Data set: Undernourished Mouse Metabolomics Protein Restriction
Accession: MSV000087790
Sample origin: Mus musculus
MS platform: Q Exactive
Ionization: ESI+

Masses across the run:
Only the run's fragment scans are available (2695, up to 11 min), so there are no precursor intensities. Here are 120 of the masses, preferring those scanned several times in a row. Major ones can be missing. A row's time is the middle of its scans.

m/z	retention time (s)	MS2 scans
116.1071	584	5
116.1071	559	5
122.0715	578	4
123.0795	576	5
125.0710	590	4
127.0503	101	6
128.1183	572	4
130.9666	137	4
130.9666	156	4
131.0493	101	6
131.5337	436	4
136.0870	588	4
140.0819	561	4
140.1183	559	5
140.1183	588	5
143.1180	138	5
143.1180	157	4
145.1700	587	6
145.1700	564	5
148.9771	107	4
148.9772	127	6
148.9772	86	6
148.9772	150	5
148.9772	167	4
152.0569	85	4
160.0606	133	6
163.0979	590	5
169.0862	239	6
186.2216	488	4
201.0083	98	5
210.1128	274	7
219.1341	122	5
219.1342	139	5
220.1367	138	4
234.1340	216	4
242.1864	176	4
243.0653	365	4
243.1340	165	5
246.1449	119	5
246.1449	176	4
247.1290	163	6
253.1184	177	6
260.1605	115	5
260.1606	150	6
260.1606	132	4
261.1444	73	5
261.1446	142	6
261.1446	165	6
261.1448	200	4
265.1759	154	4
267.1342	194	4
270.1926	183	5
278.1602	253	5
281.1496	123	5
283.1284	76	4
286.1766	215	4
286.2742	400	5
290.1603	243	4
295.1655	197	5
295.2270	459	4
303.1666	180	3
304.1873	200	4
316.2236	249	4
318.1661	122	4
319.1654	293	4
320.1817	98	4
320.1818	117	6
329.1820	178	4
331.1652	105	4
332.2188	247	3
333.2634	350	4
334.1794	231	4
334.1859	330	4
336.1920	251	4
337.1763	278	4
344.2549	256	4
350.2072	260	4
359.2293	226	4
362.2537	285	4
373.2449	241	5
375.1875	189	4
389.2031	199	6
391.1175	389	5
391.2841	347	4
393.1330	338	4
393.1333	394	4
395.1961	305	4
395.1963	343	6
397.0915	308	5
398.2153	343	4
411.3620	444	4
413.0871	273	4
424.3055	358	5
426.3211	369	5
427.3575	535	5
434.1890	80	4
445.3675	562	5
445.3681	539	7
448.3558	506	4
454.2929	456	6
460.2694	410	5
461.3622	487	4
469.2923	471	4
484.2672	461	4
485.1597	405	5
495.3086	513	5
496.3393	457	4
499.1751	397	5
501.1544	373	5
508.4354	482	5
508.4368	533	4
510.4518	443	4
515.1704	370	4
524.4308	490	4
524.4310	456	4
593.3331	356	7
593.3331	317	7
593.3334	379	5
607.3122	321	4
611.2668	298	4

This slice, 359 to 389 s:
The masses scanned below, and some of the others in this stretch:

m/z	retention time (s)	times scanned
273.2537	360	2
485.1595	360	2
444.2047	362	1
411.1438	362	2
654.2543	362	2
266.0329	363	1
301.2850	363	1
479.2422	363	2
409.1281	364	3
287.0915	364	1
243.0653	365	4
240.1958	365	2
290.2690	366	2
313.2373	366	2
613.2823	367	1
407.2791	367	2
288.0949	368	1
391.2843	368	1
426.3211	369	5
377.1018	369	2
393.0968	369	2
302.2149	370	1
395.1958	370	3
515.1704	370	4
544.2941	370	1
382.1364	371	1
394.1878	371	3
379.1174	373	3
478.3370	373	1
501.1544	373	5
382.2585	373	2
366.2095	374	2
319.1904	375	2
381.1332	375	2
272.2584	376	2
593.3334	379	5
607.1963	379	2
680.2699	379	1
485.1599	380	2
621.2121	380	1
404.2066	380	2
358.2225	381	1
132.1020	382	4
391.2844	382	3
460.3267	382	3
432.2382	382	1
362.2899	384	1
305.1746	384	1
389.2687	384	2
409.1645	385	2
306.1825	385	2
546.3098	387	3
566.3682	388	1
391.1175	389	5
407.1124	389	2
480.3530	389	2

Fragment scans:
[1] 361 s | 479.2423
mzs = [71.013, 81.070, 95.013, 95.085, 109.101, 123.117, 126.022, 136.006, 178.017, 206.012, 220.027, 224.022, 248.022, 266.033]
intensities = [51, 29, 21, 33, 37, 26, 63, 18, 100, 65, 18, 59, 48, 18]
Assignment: Low-mass fragments fit 123.117 C9H15+, 109.101 C8H13+, 95.085 C7H11+, 95.013 C5H3O2+, 81.070 C6H9+, 71.013 C3H3O2+. Candidate ion formulas, none certain: C21H39N2O8S+, score 0.33. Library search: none.

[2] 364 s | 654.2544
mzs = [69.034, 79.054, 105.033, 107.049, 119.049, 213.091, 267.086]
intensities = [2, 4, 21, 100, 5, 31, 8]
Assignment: Low-mass fragments fit 107.049 C7H7O+. Candidate ion formulas, none certain: C34H40NO12+, score 0.50. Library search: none.

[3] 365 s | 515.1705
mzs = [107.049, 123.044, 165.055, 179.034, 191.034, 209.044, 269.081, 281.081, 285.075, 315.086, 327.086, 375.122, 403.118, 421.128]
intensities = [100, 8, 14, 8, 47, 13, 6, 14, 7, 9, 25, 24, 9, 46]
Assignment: Ion C30H27O8+, likely [M+H]+ of C30H26O8; structure open. Confidence 0.83.
Assigned peaks:
  421.128: C24H21O7+ loss of C6H6O
  403.118: C24H19O6+ loss of C6H8O2
  375.122: C23H19O5+ loss of C7H8O3
  327.086: C18H15O6+ loss of C12H12O2
  315.086: C17H15O6+
  285.075: C16H13O5+
  281.081: C17H13O4+
  269.081: C16H13O4+
  209.044: C10H9O5+
  191.034: C10H7O4+
  179.034: C9H7O4+
  165.055: C9H9O3+
  123.044: C7H7O2+
  107.049: C7H7O+

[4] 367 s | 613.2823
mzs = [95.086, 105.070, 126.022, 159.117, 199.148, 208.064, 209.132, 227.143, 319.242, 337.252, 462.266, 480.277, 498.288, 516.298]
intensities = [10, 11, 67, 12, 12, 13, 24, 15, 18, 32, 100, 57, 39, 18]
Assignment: Tentatively 3-Sulfocholyltaurine, CC(CCC(=O)NCCS(=O)(=O)O)C1CCC2C3C(O)CC4CC(OS(=O)(=O)O)CCC4(C)C3CC(O)C12C or a related isomer (C26H45NO10S2, [M+NH4]+). Confidence 0.52. Likely class: Steroids and steroid derivatives.
Ranked candidates for C26H45NO10S2 [M+NH4]+:
  3-Sulfocholyltaurine, CC(CCC(=O)NCCS(=O)(=O)O)C1CCC2C3C(O)CC4CC(OS(=O)(=O)O)CCC4(C)C3CC(O)C12C, p=26%
  CC(CCC(=O)NCCS(=O)(=O)O)C1CCC2C3C(OS(=O)(=O)O)CC4CC(O)CCC4(C)C3CC(O)C12C, p=16%
  something else, p=58%
Assigned peaks:
  516.298: C26H46NO7S+ loss of H3NO3S
  227.143: C16H19O+
  208.064: C7H14NO4S+
  199.148: C15H19+
  159.117: C12H15+
  126.022: C2H8NO3S+
  105.070: C8H9+
  95.086: C7H11+

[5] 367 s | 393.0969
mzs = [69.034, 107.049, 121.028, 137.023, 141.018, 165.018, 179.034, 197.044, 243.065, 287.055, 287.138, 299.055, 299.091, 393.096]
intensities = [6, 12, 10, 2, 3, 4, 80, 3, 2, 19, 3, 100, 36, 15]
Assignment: Ion C22H17O7+, likely [M+H]+ of C22H16O7; structure open. Confidence 0.88.
Assigned peaks:
  393.096: C22H17O7+ precursor
  299.055: C16H11O6+ loss of C6H6O
  287.055: C15H11O6+ loss of C7H6O
  179.034: C9H7O4+
  121.028: C7H5O2+
  107.049: C7H7O+
  69.034: C4H5O+

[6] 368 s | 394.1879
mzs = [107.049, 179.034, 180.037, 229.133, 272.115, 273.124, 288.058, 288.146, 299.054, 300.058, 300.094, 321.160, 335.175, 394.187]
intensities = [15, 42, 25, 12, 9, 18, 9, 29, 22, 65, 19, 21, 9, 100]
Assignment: Low-mass fragments fit 107.049 C7H7O+. Formula: undetermined. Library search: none.

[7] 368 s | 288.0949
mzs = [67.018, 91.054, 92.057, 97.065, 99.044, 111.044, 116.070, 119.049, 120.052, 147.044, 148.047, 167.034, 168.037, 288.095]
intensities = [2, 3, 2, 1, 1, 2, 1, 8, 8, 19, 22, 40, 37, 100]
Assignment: Ion formula C16H15O5+; adduct and structure open. The selected precursor is its M+1 isotope peak.

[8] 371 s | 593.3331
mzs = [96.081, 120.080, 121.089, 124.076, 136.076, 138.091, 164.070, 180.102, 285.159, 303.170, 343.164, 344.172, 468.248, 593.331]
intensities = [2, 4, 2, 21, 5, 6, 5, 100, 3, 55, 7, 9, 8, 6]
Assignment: Likely Urobilinogen, CCC1=C(C)C(Cc2[nH]c(Cc3[nH]c(CC4NC(=O)C(C)=C4CC)c(C)c3CCC(=O)O)c(CCC(=O)O)c2C)NC1=O (C33H44N4O6, [M+H]+). Confidence 0.71. Likely class: Tetrapyrroles and derivatives.
Ranked candidates for C33H44N4O6 [M+H]+:
  Urobilinogen, CCC1=C(C)C(Cc2[nH]c(Cc3[nH]c(CC4NC(=O)C(C)=C4CC)c(C)c3CCC(=O)O)c(CCC(=O)O)c2C)NC1=O, p=71%
  CCC1=C(C)C(Cc2[nH]c(Cc3[nH]c(CC4NC(=O)C(CC)=C4C)c(C)c3CCC(=O)O)c(CCC(=O)O)c2C)NC1=O, p=6%
  something else, p=23%
Assigned peaks:
  593.331: C33H45N4O6+ precursor
  468.248: C26H34N3O5+ loss of C7H11NO
  343.164: C19H23N2O4+
  303.170: C17H23N2O3+
  180.102: C10H14NO2+
  164.070: C9H10NO2+
  138.091: C8H12NO+
  136.076: C8H10NO+
  124.076: C7H10NO+

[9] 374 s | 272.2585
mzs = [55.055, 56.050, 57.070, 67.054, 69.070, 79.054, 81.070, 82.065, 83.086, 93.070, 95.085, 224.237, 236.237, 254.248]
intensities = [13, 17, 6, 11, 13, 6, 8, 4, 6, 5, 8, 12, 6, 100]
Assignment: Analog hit: SPB 17:1;O2 | [M+H]+ | delta -14.0157 | -CH2. Likely C16H33NO2, observed as [M+H]+. Suggests one CH2 fewer (demethylated form or lower homolog). Treat the relationship as a lead only.
Assigned peaks:
  254.248: C16H32NO+ loss of H2O
  236.237: C16H30N+ loss of 2 H2O
  224.237: C15H30N+ loss of CH4O2
  95.085: C7H11+
  93.070: C7H9+
  83.086: C6H11+ loss of C10H23NO2
  82.065: C5H8N+
  81.070: C6H9+
  79.054: C6H7+
  69.070: C5H9+
  67.054: C5H7+
  57.070: C4H9+
  56.050: C3H6N+
  55.055: C4H7+

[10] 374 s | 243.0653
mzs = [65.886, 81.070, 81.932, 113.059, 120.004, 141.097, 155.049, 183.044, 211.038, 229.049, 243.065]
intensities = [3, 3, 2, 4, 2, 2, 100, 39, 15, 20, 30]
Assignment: Ion C14H11O4+, likely [M+H]+ of C14H10O4; structure open. Confidence 0.78.
Ranked candidates for C14H10O4 [M+H]+:
  methyl 1-oxobenzo[e][1]benzofuran-2-carboxylate, COC(=O)C1Oc2ccc3ccccc3c2C1=O, p=4%
  furomollugin, COC(=O)c1c(O)c2ccccc2c2occc12, p=4%
  methyl 2-hydroxydibenzofuran-3-carboxylate, COC(=O)c1cc2oc3ccccc3c2cc1O (in silico), p=3%
  something else, p=89%
Assigned peaks:
  243.065: C14H11O4+ precursor
  229.049: C13H9O4+ loss of CH2
  211.038: C13H7O3+ loss of CH4O
  183.044: C12H7O2+ loss of C2H4O2
  155.049: C11H7O+ loss of C3H4O3

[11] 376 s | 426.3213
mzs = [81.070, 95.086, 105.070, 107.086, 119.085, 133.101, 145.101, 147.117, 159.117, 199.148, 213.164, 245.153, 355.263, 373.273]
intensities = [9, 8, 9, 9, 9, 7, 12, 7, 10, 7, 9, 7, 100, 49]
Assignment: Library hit: cholic acid; C24H40O5; [M+NH4]+; OC1CC2C(C(O)CC3CC(O)CCC32C)C2CCC(C(C)CCC(=O)O)C12C. Isomers are not excluded.
Assigned peaks:
  373.273: C24H37O3+ loss of 2 H2O + NH3
  355.263: C24H35O2+
  213.164: C16H21+
  199.148: C15H19+
  159.117: C12H15+
  147.117: C11H15+
  145.101: C11H13+
  133.101: C10H13+
  119.085: C9H11+
  107.086: C8H11+
  105.070: C8H9+
  95.086: C7H11+
  81.070: C6H9+

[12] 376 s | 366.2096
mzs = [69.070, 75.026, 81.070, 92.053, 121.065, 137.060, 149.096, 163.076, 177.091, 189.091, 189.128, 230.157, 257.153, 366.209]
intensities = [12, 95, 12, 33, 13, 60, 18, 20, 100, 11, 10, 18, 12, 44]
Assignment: Ion C20H32NO3S+, likely [M+H]+ of C20H31NO3S; structure open. Confidence 0.96.
Ranked candidates for C20H31NO3S [M+H]+:
  CSCCNC(=O)C(C)CCCC1(C)CCc2cc(O)cc(C)c2O1 (in silico), p=16%
  something else, p=84%
Assigned peaks:
  366.209: C20H32NO3S+ precursor
  257.153: C17H21O2+
  230.157: C12H24NOS+ loss of C8H8O2
  189.128: C13H17O+ loss of C7H15NO2S
  189.091: C12H13O2+ loss of C8H19NOS
  177.091: C11H13O2+ loss of C9H19NOS
  163.076: C10H11O2+
  149.096: C10H13O+
  137.060: C8H9O2+
  121.065: C8H9O+
  92.053: C3H10NS+
  81.070: C6H9+
  75.026: C3H7S+
  69.070: C5H9+

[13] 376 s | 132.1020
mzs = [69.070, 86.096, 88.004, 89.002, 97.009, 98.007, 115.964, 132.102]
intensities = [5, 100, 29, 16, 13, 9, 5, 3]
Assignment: Ion C6H14NO2+, likely [M+H]+ of C6H13NO2; structure open. Confidence 1.00.
Ranked candidates for C6H13NO2 [M+H]+:
  Leucine, CC(C)CC(N)C(=O)O, p=13%
  Isoleucine, CCC(C)C(N)C(=O)O, p=6%
  Norleucine, CCCCC(N)C(=O)O, p=4%
  something else, p=77%
Assigned peaks:
  132.102: C6H14NO2+ precursor
  86.096: C5H12N+ loss of CH2O2
  69.070: C5H9+ loss of CH5NO2

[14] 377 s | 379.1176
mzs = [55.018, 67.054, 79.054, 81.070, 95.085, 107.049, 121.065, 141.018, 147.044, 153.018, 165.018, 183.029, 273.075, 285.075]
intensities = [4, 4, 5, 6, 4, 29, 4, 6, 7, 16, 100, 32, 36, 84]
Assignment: Ion C22H19O6+, likely [M+H]+ of C22H18O6; structure open. Confidence 0.98.
Ranked candidates for C22H18O6 [M+H]+:
  Phelligrin A, O=C1CC(c2ccc(O)cc2)Oc2cc(O)c(Cc3ccccc3O)c(O)c21, p=13%
  O=C1CC(c2ccc(O)cc2)Oc2c(Cc3ccccc3O)c(O)cc(O)c21 (in silico), p=4%
  something else, p=83%
Assigned peaks:
  285.075: C16H13O5+ loss of C6H6O
  273.075: C15H13O5+ loss of C7H6O
  183.029: C8H7O5+ loss of C14H12O
  165.018: C8H5O4+
  153.018: C7H5O4+
  147.044: C9H7O2+
  141.018: C6H5O4+
  107.049: C7H7O+
  95.085: C7H11+
  81.070: C6H9+
  79.054: C6H7+

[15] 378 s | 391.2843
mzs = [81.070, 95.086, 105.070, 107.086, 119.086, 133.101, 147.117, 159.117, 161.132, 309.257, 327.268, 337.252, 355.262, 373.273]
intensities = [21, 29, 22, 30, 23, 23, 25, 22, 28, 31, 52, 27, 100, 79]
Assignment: Ion formula C24H39O4+; adduct and structure open. Confidence 0.99.
Ranked candidates for C24H38O4 [M+H]+:
  3alpha,12beta-Dihydroxy-5beta-chol-9(11)-en-24-oic Acid, CC(CCC(=O)O)C1CCC2C3CCC4CC(O)CCC4(C)C3=CC(O)C12C, p=8%
  CC(CC(O)C(=O)O)C1CCC2C3C(=O)CC4CCCCC4(C)C3CCC12C, p=5%
  3beta-Hydroxy-11-oxo-5beta-cholan-24-oic Acid, CC(CCC(=O)O)C1CCC2C3CCC4CC(O)CCC4(C)C3C(=O)CC12C, p=4%
  something else, p=83%
Assigned peaks:
  373.273: C24H37O3+ loss of H2O
  355.262: C24H35O2+ loss of 2 H2O
  337.252: C24H33O+ loss of 3 H2O
  327.268: C23H35O+ loss of CH2O2 + H2O
  309.257: C23H33+
  161.132: C12H17+
  159.117: C12H15+
  147.117: C11H15+
  133.101: C10H13+
  119.086: C9H11+
  107.086: C8H11+
  105.070: C8H9+
  95.086: C7H11+
  81.070: C6H9+

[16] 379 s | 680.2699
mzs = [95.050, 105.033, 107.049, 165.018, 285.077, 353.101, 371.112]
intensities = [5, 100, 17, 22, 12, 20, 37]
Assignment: Low-mass fragments fit 107.049 C7H7O+. Candidate ion formulas, none certain: C36H42NO12+, score 0.48. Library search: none.

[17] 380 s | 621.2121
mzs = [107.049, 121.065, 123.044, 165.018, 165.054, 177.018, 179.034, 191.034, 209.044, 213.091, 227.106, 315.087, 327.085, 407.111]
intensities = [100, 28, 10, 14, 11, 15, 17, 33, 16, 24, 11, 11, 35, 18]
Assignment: Low-mass fragments fit 123.044 C7H7O2+, 121.065 C8H9O+, 107.049 C7H7O+. Candidate ion formulas, none certain: C37H33O9+, score 0.49. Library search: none.

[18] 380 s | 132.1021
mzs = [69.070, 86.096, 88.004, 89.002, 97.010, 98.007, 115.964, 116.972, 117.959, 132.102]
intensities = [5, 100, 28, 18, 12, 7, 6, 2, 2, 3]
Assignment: Ion C6H14NO2+, likely [M+H]+ of C6H13NO2; structure open. Confidence 1.00.
Ranked candidates for C6H13NO2 [M+H]+:
  Leucine, CC(C)CC(N)C(=O)O, p=13%
  Isoleucine, CCC(C)C(N)C(=O)O, p=6%
  Norleucine, CCCCC(N)C(=O)O, p=4%
  something else, p=77%
Assigned peaks:
  132.102: C6H14NO2+ precursor
  86.096: C5H12N+ loss of CH2O2
  69.070: C5H9+ loss of CH5NO2

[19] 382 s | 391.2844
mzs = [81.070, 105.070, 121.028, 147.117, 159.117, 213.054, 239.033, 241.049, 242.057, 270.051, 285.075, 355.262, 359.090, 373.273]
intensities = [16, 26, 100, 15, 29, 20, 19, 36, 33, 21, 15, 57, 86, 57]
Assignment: Ion formula C24H39O4+; adduct and structure open. Confidence 0.99. Likely class: Steroids and steroid derivatives.
Ranked candidates for C24H38O4 [M+H]+:
  CC(CCC(=O)O)C1CCC2C3CC(=O)C4CC(O)CCC4(C)C3CCC12C, p=9%
  3beta,7alpha-Dihydroxychol-4-en-24-oic Acid, CC(CCC(=O)O)C1CCC2C3C(O)CC4=CC(O)CCC4(C)C3CCC12C, p=4%
  3alpha,12alpha-Dihydroxy-5beta-chol-8-en-24-oic Acid, CC(CCC(=O)O)C1CCC2C3=C(CC(O)C21C)C1(C)CCC(O)CC1CC3, p=4%
  something else, p=83%
Assigned peaks:
  373.273: C24H37O3+ loss of H2O
  355.262: C24H35O2+ loss of 2 H2O
  159.117: C12H15+
  147.117: C11H15+
  121.028: C7H5O2+
  105.070: C8H9+
  81.070: C6H9+

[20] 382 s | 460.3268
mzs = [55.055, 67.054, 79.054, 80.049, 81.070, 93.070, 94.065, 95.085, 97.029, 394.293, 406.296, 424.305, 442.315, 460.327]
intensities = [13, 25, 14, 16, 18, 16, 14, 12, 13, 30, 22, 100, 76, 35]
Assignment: Ion formula C24H46NO7+; adduct and structure open. Confidence 0.94.
Assigned peaks:
  460.327: C24H46NO7+ precursor
  442.315: C24H44NO6+ loss of H2O
  424.305: C24H42NO5+ loss of 2 H2O
  406.296: C24H40NO4+ loss of 3 H2O
  394.293: C23H40NO4+
  97.029: C5H5O2+
  95.085: C7H11+
  94.065: C6H8N+
  93.070: C7H9+
  81.070: C6H9+
  80.049: C5H6N+
  79.054: C6H7+
  67.054: C5H7+
  55.055: C4H7+

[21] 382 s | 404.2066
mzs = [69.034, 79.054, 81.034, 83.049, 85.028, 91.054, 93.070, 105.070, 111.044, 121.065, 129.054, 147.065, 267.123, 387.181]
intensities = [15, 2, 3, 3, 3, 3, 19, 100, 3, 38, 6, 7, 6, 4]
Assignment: Ion C22H30NO6+, likely [M+NH4]+ of C22H26O6; structure open. Confidence 0.97.
Ranked candidates for C22H26O6 [M+NH4]+:
  Cc1ccc(C2OC3COC(c4ccc(C)cc4)OC3C(C(O)CO)O2)cc1, p=47%
  Cc1ccc(C2OCC(C(O)C(O)C3COC(c4ccc(C)cc4)O3)O2)cc1, p=9%
  Cc1ccccc1C1OC2COC(c3ccccc3C)OC2C(C(O)CO)O1, p=4%
  Cc1ccc(C2OCC(C3OC(c4ccc(C)cc4)OC3C(O)CO)O2)cc1, p=3%
  something else, p=37%
Assigned peaks:
  267.123: C14H19O5+ loss of C8H11NO
  147.065: C6H11O4+
  129.054: C6H9O3+
  121.065: C8H9O+
  105.070: C8H9+
  93.070: C7H9+
  69.034: C4H5O+

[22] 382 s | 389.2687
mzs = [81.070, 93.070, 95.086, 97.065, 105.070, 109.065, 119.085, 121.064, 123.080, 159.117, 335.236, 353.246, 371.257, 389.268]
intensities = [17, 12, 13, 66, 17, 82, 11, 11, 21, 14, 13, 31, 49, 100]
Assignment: Ion formula C24H37O4+; adduct and structure open. Confidence 1.00.
Assigned peaks:
  389.268: C24H37O4+ precursor
  371.257: C24H35O3+ loss of H2O
  353.246: C24H33O2+ loss of 2 H2O
  335.236: C24H31O+ loss of 3 H2O
  159.117: C12H15+
  123.080: C8H11O+
  121.064: C8H9O+
  119.085: C9H11+
  109.065: C7H9O+
  105.070: C8H9+
  97.065: C6H9O+
  95.086: C7H11+
  93.070: C7H9+
  81.070: C6H9+

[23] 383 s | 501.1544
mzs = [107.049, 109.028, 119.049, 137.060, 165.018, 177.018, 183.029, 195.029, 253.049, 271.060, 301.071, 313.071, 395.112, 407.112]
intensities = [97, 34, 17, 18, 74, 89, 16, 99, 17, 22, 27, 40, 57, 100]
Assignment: Ion C29H25O8+, likely [M+H]+ of C29H24O8; structure open. Confidence 0.91.
Ranked candidates for C29H24O8 [M+H]+:
  gericudranin D, O=C1c2c(O)c(Cc3ccc(O)cc3)c(O)c(Cc3ccc(O)cc3)c2OC(c2ccc(O)cc2)C1O, p=13%
  something else, p=87%
Assigned peaks:
  407.112: C23H19O7+ loss of C6H6O
  395.112: C22H19O7+ loss of C7H6O
  313.071: C17H13O6+ loss of C12H12O2
  301.071: C16H13O6+
  271.060: C15H11O5+
  253.049: C15H9O4+
  195.029: C9H7O5+
  183.029: C8H7O5+
  177.018: C9H5O4+
  165.018: C8H5O4+
  137.060: C8H9O2+
  119.049: C8H7O+
  109.028: C6H5O2+
  107.049: C7H7O+

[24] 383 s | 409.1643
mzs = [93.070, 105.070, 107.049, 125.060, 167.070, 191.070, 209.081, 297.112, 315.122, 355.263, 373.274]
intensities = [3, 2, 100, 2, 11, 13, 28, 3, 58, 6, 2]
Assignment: Ion C24H25O6+, likely [M+H]+ of C24H24O6; structure open. Confidence 0.97.
Assigned peaks:
  315.122: C18H19O5+ loss of C6H6O
  209.081: C11H13O4+
  191.070: C11H11O3+
  167.070: C9H11O3+
  107.049: C7H7O+

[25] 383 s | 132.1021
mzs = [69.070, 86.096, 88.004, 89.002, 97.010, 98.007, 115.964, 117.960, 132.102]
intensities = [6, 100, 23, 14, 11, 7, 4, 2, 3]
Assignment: Ion C6H14NO2+, likely [M+H]+ of C6H13NO2; structure open. Confidence 1.00. Likely class: Carboxylic acids and derivatives.
Ranked candidates for C6H13NO2 [M+H]+:
  Leucine, CC(C)CC(N)C(=O)O, p=13%
  Isoleucine, CCC(C)C(N)C(=O)O, p=6%
  Norleucine, CCCCC(N)C(=O)O, p=4%
  something else, p=77%
Assigned peaks:
  132.102: C6H14NO2+ precursor
  86.096: C5H12N+ loss of CH2O2
  69.070: C5H9+ loss of CH5NO2

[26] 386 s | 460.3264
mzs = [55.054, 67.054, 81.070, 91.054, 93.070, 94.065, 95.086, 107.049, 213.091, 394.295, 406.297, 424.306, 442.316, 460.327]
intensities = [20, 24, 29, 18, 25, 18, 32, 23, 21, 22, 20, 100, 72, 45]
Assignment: Ion formula C24H46NO7+; adduct and structure open. Confidence 0.94.
Assigned peaks:
  460.327: C24H46NO7+ precursor
  442.316: C24H44NO6+ loss of H2O
  424.306: C24H42NO5+ loss of 2 H2O
  406.297: C24H40NO4+ loss of 3 H2O
  394.295: C23H40NO4+
  213.091: C14H13O2+
  107.049: C7H7O+
  95.086: C7H11+
  94.065: C6H8N+
  93.070: C7H9+
  91.054: C7H7+
  81.070: C6H9+
  67.054: C5H7+
  55.054: C4H7+

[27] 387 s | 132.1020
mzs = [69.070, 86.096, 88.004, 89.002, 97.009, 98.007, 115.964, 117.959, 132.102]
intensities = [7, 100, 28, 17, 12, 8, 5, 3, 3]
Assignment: Ion C6H14NO2+, likely [M+H]+ of C6H13NO2; structure open. Confidence 1.00. Likely class: Carboxylic acids and derivatives.
Ranked candidates for C6H13NO2 [M+H]+:
  Leucine, CC(C)CC(N)C(=O)O, p=13%
  Isoleucine, CCC(C)C(N)C(=O)O, p=6%
  Norleucine, CCCCC(N)C(=O)O, p=4%
  something else, p=77%
Assigned peaks:
  132.102: C6H14NO2+ precursor
  86.096: C5H12N+ loss of CH2O2
  69.070: C5H9+ loss of CH5NO2

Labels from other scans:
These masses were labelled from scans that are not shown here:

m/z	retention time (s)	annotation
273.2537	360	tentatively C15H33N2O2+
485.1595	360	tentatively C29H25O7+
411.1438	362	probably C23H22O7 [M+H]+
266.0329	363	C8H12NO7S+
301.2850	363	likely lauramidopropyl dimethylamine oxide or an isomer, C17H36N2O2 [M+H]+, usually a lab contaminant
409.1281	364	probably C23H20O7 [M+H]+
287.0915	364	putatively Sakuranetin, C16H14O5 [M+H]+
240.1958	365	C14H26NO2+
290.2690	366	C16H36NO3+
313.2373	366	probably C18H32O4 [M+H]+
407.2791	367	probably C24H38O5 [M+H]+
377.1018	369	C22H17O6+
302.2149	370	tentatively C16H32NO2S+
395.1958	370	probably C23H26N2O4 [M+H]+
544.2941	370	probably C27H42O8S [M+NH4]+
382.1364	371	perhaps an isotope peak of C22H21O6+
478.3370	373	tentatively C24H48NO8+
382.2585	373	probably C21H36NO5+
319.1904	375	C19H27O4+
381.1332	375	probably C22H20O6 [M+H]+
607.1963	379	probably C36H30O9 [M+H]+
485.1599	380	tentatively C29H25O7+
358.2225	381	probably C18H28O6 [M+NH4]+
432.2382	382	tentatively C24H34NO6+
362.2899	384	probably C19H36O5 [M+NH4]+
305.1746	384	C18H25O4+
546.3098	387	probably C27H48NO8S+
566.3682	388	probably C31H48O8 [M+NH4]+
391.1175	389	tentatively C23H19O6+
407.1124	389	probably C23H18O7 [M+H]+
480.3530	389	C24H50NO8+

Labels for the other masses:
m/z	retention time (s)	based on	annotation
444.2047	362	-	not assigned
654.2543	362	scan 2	not assigned
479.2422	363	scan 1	not assigned
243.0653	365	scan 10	probably C14H10O4 [M+H]+
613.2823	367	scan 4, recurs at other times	tentatively 3-Sulfocholyltaurine or an isomer, C26H45NO10S2 [M+NH4]+ (perhaps background, or a peak's tail)
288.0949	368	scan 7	perhaps an isotope peak of C16H15O5+
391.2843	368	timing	probably [M+H-H2O]+ of the molecule that gives 426.3211 (putatively cholic acid)
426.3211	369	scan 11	putatively cholic acid, C24H40O5 [M+NH4]+
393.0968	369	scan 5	probably C22H16O7 [M+H]+
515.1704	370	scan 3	probably C30H26O8 [M+H]+
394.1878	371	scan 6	not assigned
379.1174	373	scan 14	probably C22H18O6 [M+H]+
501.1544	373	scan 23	probably C29H24O8 [M+H]+
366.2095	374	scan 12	probably C20H31NO3S [M+H]+
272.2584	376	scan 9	probably C16H33NO2 [M+H]+
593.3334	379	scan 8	likely Urobilinogen, C33H44N4O6 [M+H]+
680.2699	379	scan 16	not assigned
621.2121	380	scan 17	not assigned
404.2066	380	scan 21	probably C22H26O6 [M+NH4]+
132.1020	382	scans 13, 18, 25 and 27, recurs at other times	probably C6H13NO2 [M+H]+ (perhaps background, or a peak's tail)
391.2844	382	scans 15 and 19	C24H39O4+
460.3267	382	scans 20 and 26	C24H46NO7+
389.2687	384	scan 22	C24H37O4+
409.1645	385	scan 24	probably C24H24O6 [M+H]+
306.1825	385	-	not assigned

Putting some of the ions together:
- At 369 s, 2 masses probably come from one molecule, putatively cholic acid (C24H40O5): 426.3211 [M+NH4]+ and 391.2843 [M+H-H2O]+.